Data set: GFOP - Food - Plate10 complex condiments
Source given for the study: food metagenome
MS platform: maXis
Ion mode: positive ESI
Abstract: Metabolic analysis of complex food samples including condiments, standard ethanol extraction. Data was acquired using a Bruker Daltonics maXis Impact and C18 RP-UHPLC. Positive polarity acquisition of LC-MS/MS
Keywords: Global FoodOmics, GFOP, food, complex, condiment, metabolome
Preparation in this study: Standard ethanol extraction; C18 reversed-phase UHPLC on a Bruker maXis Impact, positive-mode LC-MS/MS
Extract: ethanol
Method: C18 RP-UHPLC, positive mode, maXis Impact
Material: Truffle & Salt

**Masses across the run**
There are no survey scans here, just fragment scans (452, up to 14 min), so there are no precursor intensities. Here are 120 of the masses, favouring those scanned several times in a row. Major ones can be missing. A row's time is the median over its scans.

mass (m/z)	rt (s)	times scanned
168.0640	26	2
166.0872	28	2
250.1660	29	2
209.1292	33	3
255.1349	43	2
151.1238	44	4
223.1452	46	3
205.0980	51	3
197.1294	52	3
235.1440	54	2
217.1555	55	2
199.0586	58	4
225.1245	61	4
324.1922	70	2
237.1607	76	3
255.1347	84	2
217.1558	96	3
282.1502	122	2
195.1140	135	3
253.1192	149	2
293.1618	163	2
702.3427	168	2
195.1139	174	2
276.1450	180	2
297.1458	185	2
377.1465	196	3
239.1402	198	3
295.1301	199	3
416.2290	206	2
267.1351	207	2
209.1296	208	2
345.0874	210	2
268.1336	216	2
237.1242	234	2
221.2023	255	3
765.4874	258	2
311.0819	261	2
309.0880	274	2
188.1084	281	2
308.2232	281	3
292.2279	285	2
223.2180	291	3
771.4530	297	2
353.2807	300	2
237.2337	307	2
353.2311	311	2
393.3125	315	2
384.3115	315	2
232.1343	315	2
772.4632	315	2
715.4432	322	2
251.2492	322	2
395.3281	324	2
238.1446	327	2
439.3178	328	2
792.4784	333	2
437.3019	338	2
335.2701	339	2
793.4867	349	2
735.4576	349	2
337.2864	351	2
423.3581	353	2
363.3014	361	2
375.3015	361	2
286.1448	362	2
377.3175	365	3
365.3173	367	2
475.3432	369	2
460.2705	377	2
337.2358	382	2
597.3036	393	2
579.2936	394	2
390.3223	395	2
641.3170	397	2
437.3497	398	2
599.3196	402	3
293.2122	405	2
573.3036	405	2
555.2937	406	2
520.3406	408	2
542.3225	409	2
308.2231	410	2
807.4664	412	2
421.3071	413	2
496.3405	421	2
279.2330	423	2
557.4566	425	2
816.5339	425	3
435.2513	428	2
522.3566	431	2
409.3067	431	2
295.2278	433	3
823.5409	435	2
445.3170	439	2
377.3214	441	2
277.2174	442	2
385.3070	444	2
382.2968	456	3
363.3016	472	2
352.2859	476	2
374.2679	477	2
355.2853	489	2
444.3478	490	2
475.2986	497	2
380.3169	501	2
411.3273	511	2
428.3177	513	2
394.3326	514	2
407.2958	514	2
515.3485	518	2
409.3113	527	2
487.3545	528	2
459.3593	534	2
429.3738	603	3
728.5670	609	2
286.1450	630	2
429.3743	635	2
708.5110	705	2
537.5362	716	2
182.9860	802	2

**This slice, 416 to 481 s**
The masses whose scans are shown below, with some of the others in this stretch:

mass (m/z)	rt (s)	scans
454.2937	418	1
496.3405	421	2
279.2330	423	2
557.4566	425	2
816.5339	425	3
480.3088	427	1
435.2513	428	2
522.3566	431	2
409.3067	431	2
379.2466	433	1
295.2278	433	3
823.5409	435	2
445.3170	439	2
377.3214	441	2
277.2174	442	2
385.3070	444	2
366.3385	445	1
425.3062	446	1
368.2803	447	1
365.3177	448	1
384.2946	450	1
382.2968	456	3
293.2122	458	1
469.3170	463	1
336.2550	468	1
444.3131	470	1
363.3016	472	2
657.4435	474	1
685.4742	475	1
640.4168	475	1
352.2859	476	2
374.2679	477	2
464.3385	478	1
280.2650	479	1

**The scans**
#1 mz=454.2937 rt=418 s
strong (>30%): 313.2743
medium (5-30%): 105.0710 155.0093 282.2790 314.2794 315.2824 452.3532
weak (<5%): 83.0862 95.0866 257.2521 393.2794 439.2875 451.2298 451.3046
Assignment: [M+H]+ of LPE 16:0, C21H44NO7P (rule-based lipid annotation).

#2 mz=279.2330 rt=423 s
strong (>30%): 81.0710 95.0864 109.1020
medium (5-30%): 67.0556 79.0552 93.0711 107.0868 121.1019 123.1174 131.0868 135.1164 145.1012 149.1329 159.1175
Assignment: C18H30O2, seen as [M+H]+: FA 18:3. Belongs to fatty acid.

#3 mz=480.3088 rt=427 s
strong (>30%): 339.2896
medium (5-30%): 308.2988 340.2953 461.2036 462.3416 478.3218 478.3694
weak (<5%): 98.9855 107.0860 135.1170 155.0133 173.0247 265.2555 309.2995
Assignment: lysophosphatidylethanolamine; LPE 18:1; C23H46NO7P; [M+H]+.

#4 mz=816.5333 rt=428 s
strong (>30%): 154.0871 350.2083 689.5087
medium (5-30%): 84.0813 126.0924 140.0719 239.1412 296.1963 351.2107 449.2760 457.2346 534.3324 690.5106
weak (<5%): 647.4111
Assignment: By mass alone: 140.0719 C7H10NO2+, 84.0813 C5H10N+.

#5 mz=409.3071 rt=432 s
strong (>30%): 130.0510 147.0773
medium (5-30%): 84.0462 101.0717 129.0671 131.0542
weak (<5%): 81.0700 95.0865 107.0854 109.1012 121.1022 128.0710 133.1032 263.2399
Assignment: Assigned product ions: 147.0773 C5H11N2O3+, 130.0510 C5H8NO3+, 129.0671 C5H9N2O2+, 101.0717 C4H9N2O+. A weak lead: FA 18:2 amide of glutamine, C23H40N2O4, [M+H]+.

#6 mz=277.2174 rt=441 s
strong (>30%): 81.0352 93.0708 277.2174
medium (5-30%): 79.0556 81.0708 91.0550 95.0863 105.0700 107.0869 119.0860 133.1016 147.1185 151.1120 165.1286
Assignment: Assigned product ions: 151.1120 C10H15O+, 107.0869 C8H11+, 105.0700 C8H9+, 93.0708 C7H9+, 91.0550 C7H7+, 79.0556 C6H7+. The ion is C18H29O2+.

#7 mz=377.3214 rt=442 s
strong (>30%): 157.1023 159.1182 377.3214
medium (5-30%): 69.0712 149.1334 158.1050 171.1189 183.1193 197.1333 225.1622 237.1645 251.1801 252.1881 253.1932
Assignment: Ion formula probably C28H41+.

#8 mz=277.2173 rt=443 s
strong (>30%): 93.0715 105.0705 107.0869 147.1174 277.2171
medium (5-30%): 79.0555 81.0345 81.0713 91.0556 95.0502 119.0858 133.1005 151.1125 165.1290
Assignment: The ion is C18H29O2+.

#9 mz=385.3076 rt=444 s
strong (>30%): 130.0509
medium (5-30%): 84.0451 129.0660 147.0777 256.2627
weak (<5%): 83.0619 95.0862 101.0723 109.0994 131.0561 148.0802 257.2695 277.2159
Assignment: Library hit: Gln-C16:0; C21H40N2O4; [M+H]+; CCCCCCCCCCCCCCCC(=O)NC(CCC(N)=O)C(=O)O. Chain, branch and double-bond positions are not determined.

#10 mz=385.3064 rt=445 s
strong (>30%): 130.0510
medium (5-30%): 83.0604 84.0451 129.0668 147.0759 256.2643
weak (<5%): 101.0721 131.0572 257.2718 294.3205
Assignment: Putatively Gln-C16:0 (C21H40N2O4, [M+H]+): C(CCCCCCCCCCCC)CCC(=O)NC(CCC(N)=O)C(=O)O Branching and double-bond position are not determined by this spectrum.

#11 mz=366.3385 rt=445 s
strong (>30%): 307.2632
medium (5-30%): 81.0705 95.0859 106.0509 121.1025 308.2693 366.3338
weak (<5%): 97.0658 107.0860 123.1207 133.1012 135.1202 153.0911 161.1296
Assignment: Fragments: 307.2632 C20H35O2+, 121.1025 C9H13+, 95.0859 C7H11+, 81.0705 C6H9+. Likely formula C23H44NO2 ([M]+, ion C23H44NO2+).

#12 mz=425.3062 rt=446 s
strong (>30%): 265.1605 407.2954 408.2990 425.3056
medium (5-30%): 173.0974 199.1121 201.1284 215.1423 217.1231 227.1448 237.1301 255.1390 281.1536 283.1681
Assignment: Mass differences fit H2O to 407.2954. Assigned ions: 407.2954 C28H39O2+, 265.1605 C19H21O+, 255.1390 C17H19O2+, 217.1231 C14H17O2+, 201.1284 C14H17O+, 199.1121 C14H15O+. Ion formula probably C28H41O3+.
Chance of each structure for C28H40O3 [M+H]+:
  15% 9alpha,15alpha-dihydroxyergosta-4,6,8(14),22-tetraene-3-one, CC(C)C(C)C=CC(C)C1CC(O)C2=C3C=CC4=CC(=O)CCC4(C)C3(O)CCC21C
  9% 9alpha,11alpha-dihydroxyergosta-4,6,8(14),22-tetraen-3-one, CC(C)C(C)C=CC(C)C1CCC2=C3C=CC4=CC(=O)CCC4(C)C3(O)C(O)CC21C
  76% other

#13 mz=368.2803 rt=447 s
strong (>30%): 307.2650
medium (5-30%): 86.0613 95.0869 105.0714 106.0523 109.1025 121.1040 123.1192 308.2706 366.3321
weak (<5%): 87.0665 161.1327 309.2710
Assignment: The ion is C21H38NO4+.

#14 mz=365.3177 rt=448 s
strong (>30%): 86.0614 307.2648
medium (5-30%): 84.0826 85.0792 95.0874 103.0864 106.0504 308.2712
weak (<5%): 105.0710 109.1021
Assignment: Fragments: 307.2648 C20H35O2+, 103.0864 C4H11N2O+, 86.0614 C4H8NO+. Ion formula probably C22H41N2O2+.

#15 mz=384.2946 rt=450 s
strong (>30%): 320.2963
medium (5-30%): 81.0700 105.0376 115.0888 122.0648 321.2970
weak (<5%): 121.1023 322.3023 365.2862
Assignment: Fragments: 320.2963 C21H38NO+, 122.0648 C4H12NOS+, 121.1023 C9H13+, 105.0376 C4H9OS+, 81.0700 C6H9+. Ion formula probably C22H42NO2S+.

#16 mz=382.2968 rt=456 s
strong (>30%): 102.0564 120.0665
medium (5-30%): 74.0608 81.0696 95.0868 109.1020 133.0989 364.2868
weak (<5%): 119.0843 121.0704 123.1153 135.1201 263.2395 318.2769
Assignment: Fragments: 120.0665 C4H10NO3+, 102.0564 C4H8NO2+, 95.0868 C7H11+, 74.0608 C3H8NO+. The ion is C22H40NO4+.

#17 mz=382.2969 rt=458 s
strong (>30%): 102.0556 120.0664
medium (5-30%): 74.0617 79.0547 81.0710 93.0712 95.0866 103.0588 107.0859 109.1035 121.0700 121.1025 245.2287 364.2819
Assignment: Assigned product ions: 120.0664 C4H10NO3+, 107.0859 C8H11+, 102.0556 C4H8NO2+, 95.0866 C7H11+, 93.0712 C7H9+, 81.0710 C6H9+. The ion is C22H40NO4+.

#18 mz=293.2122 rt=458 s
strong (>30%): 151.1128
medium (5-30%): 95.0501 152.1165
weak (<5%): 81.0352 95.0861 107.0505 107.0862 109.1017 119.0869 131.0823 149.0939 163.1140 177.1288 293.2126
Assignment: The ion is C18H29O3+.
Chance of each structure for C18H28O3 [M+H]+:
  12% CCCCCc1ccc(C=CCCCCCCC(=O)O)o1 (in silico)
  88% other

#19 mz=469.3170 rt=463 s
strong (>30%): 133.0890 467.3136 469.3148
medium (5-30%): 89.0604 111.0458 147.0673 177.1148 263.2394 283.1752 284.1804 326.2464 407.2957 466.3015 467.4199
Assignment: By mass alone: 111.0458 C6H7O2+, 89.0604 C4H9O2+. Often a marker: 89.0604 (polyethylene glycol unit); isomers are possible.

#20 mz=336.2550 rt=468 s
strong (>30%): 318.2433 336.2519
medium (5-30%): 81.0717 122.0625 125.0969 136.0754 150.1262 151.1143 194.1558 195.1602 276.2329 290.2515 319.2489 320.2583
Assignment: The ion is C20H34NO3+.

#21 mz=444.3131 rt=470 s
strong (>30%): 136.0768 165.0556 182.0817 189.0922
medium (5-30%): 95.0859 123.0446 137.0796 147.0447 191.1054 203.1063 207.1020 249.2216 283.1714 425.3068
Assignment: Likely formula C27H41NO4 ([M+H]+, ion C27H42NO4+). Likely class: Carboxylic acids and derivatives.

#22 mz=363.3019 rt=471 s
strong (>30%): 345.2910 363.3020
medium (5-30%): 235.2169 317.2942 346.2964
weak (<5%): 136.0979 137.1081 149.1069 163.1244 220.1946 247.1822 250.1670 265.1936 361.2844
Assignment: Mass differences fit H2O to 345.2910. Fragments: 345.2910 C22H37N2O+, 235.2169 C15H27N2+. Ion formula probably C22H39N2O2+.

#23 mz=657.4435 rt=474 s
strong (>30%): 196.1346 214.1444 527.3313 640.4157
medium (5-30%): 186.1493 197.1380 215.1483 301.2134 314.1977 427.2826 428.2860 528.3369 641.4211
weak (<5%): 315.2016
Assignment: [M+NH4]+, C33H57N3O9, CC(C)C1OC(=O)C(C(C)C)N(C)C(=O)C(C(C)C)OC(=O)C(C(C)C)N(C)C(=O)C(C(C)C)OC(=O)C(C(C)C)N(C)C1=O, Enniatin B [level 2]. Belongs to Peptidomimetics.

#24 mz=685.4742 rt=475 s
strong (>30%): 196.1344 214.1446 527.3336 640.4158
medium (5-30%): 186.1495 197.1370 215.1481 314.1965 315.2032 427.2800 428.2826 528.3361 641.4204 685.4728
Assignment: Mass differences fit C2H7N to 640.4158. [M+NH4]+ of C35H61N3O9; a weak lead is Enniatin I, CCC(C)C1OC(=O)C(C(C)C)N(C)C(=O)C(C(C)C)OC(=O)C(C(C)C)N(C)C(=O)C(C(C)CC)OC(=O)C(C(C)C)N(C)C1=O or something close to it. Likely class: Peptidomimetics.

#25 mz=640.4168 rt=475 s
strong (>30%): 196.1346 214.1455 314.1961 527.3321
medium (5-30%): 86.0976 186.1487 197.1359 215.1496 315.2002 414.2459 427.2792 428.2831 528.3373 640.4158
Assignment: Comes out with scan 23, and the two masses fit one molecule, C33H57N3O9, as [M+NH4]+ there and [M+H]+ here. Assigned product ions: 314.1961 C11H28N3O7+, 214.1455 C11H20NO3+, 196.1346 C11H18NO2+, 86.0976 C5H12N+. Neutral formula C33H57N3O9 ([M+H]+); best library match Enniatin B, SMILES O=C1C(C(C)C)OC(=O)C(C(C)C)N(C)C(=O)C(C(C)C)OC(=O)C(C(C)C)N(C)C(=O)C(C(C)C)OC(=O)C(C(C)C)N1C. (Organic acids and derivatives > Peptidomimetics)

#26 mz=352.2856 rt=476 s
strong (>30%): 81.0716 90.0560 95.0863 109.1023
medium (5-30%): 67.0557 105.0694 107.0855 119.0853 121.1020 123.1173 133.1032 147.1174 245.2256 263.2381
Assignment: A weak lead: FA 18:2 amide of alanine, C21H37NO3, [M+H]+.

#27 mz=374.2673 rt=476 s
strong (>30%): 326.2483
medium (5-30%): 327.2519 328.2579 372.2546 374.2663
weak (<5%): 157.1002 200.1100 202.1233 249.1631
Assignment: Comes out with scan 26, and the two masses fit one molecule, C21H37NO3, as [M+H]+ there and [M+Na]+ here. A weak lead: FA 18:2 amide of alanine, C21H37NO3, [M+Na]+. Another ion of the same compound would help confirm this.

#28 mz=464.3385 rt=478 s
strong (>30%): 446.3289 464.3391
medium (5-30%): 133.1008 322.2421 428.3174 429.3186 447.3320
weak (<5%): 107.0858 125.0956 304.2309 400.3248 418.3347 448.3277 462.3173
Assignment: Likely formula C27H45NO5 ([M+H]+, ion C27H46NO5+).
Chance of each structure for C27H45NO5 [M+H]+:
  22% CC1CCC2N(C1)CC1C(C(O)CC3(O)C1CC1C3CC(O)C3CC(O)CCC31C)C2(C)O
  4% CNCC(=O)C1CC(O)CC2CC(O)C3C4CCC(C(C)CCC(=O)O)C4(C)CCC3C21C
  74% other

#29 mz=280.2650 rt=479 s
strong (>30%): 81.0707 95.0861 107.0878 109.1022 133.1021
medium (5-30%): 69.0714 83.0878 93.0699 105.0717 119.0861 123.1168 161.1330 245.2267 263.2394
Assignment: Mass differences fit NH3 to 263.2394. A weak lead: FA 18:2 amide, C18H33NO, [M+H]+.

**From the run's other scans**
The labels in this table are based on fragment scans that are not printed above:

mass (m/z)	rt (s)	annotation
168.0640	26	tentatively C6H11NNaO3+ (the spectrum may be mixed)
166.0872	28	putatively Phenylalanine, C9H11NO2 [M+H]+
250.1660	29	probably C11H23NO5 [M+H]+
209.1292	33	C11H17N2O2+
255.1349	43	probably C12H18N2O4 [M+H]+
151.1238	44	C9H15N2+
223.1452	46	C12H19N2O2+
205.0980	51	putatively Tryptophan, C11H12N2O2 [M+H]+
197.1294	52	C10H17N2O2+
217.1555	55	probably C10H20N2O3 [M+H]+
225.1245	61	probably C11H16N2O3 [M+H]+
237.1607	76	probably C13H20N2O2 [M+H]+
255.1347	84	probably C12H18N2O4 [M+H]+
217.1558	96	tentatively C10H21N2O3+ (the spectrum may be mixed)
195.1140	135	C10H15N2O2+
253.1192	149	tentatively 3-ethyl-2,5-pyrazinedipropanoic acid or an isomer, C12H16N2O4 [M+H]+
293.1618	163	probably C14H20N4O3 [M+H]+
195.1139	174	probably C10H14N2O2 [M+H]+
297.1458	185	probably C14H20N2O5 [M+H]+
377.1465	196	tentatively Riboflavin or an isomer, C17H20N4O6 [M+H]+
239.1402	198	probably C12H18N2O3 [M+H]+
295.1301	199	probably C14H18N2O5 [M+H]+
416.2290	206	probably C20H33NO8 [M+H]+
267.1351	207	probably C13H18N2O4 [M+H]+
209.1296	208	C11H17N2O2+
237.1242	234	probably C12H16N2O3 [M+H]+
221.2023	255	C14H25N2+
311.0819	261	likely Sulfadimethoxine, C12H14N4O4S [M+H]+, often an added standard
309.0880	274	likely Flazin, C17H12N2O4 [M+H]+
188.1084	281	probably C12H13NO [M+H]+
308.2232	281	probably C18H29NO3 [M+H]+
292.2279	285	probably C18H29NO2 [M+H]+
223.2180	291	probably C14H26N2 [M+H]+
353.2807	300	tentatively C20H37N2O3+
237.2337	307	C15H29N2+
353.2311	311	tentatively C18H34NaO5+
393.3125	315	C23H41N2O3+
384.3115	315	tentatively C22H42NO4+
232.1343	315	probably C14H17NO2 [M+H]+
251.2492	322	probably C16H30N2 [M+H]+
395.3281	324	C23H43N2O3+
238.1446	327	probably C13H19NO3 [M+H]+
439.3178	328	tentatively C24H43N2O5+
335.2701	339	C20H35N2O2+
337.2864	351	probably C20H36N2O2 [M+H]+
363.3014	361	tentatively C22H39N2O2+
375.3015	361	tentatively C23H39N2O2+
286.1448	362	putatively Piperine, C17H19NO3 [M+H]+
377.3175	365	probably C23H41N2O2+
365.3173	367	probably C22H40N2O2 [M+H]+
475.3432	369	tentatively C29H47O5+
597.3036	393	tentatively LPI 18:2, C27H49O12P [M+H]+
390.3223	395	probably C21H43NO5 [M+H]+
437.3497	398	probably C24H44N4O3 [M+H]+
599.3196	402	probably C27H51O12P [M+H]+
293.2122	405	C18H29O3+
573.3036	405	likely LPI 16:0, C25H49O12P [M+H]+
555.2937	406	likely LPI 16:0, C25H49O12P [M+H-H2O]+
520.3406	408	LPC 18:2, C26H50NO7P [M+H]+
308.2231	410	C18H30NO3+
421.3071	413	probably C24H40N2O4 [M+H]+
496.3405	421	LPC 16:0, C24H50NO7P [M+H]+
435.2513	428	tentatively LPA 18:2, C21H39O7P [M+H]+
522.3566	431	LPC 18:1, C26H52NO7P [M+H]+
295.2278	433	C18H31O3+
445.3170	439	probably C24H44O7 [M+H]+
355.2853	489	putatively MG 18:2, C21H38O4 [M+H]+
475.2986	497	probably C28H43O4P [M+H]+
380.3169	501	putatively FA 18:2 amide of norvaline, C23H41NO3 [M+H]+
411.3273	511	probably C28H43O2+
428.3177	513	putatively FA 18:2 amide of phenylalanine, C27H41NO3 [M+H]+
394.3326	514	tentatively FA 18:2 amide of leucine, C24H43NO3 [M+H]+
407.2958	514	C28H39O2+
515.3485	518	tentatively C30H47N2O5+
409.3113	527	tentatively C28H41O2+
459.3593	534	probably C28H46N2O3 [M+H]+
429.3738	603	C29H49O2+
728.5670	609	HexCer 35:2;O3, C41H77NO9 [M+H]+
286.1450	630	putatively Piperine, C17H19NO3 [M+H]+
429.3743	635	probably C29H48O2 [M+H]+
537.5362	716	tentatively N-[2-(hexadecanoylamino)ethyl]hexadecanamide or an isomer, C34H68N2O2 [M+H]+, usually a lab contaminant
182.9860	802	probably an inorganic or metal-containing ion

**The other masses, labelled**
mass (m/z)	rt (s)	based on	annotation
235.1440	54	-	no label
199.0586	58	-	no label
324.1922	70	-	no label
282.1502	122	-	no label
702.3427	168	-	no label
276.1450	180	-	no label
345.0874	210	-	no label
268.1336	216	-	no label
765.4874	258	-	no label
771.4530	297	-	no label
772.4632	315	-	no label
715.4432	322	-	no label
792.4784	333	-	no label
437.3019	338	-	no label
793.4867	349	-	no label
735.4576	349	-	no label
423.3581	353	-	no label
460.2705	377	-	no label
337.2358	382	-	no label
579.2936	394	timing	probably [M+H-H2O]+ of the molecule that gives 597.3036 (tentatively LPI 18:2)
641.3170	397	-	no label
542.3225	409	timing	probably [M+Na]+ of the molecule that gives 520.3406 (LPC 18:2)
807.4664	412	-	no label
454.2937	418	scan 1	LPE 16:0, C21H44NO7P [M+H]+
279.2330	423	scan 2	putatively FA 18:3, C18H30O2 [M+H]+
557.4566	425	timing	probably [2M+H]+ of the molecule that gives 279.2330 (putatively FA 18:3)
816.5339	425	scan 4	no label
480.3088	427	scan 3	LPE 18:1, C23H46NO7P [M+H]+
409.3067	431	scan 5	tentatively FA 18:2 amide of glutamine, C23H40N2O4 [M+H]+
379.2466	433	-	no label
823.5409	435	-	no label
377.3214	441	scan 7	tentatively C28H41+
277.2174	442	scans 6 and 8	C18H29O2+
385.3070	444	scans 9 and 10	putatively Gln-C16:0 or an isomer, C21H40N2O4 [M+H]+
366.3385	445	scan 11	probably C23H44NO2 [M]+
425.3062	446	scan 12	tentatively C28H41O3+
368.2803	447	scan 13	C21H38NO4+
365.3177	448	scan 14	tentatively C22H41N2O2+
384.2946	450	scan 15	tentatively C22H42NO2S+
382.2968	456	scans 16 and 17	C22H40NO4+
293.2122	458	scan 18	C18H29O3+
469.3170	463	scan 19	no label
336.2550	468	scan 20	C20H34NO3+
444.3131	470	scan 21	probably C27H41NO4 [M+H]+
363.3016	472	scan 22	tentatively C22H39N2O2+
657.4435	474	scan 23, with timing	probably [M+NH4]+ of the molecule that gives 640.4168 (putatively Enniatin B)
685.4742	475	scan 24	tentatively Enniatin I or an isomer, C35H61N3O9 [M+NH4]+
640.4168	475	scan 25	putatively Enniatin B, C33H57N3O9 [M+H]+
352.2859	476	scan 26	tentatively FA 18:2 amide of alanine, C21H37NO3 [M+H]+
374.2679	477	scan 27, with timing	probably [M+Na]+ of the molecule that gives 352.2859 (tentatively FA 18:2 amide of alanine)
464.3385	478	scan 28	probably C27H45NO5 [M+H]+
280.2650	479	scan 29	tentatively FA 18:2 amide, C18H33NO [M+H]+
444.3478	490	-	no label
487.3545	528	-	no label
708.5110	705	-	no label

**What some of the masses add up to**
- At 393 s, 2 masses probably come from one molecule, tentatively LPI 18:2 (C27H49O12P): 597.3036 [M+H]+ and 579.2936 [M+H-H2O]+.
- At 408 s, 2 masses probably come from one molecule, LPC 18:2 (C26H50NO7P): 520.3406 [M+H]+ and 542.3225 [M+Na]+.
- At 423 s, 2 masses probably come from one molecule, putatively FA 18:3 (C18H30O2): 279.2330 [M+H]+ and 557.4566 [2M+H]+.
- At 475 s, 2 masses probably come from one molecule, putatively Enniatin B (C33H57N3O9): 640.4168 [M+H]+ and 657.4435 [M+NH4]+.
- At 476 s, 2 masses probably come from one molecule, tentatively FA 18:2 amide of alanine (C21H37NO3): 352.2859 [M+H]+ and 374.2679 [M+Na]+.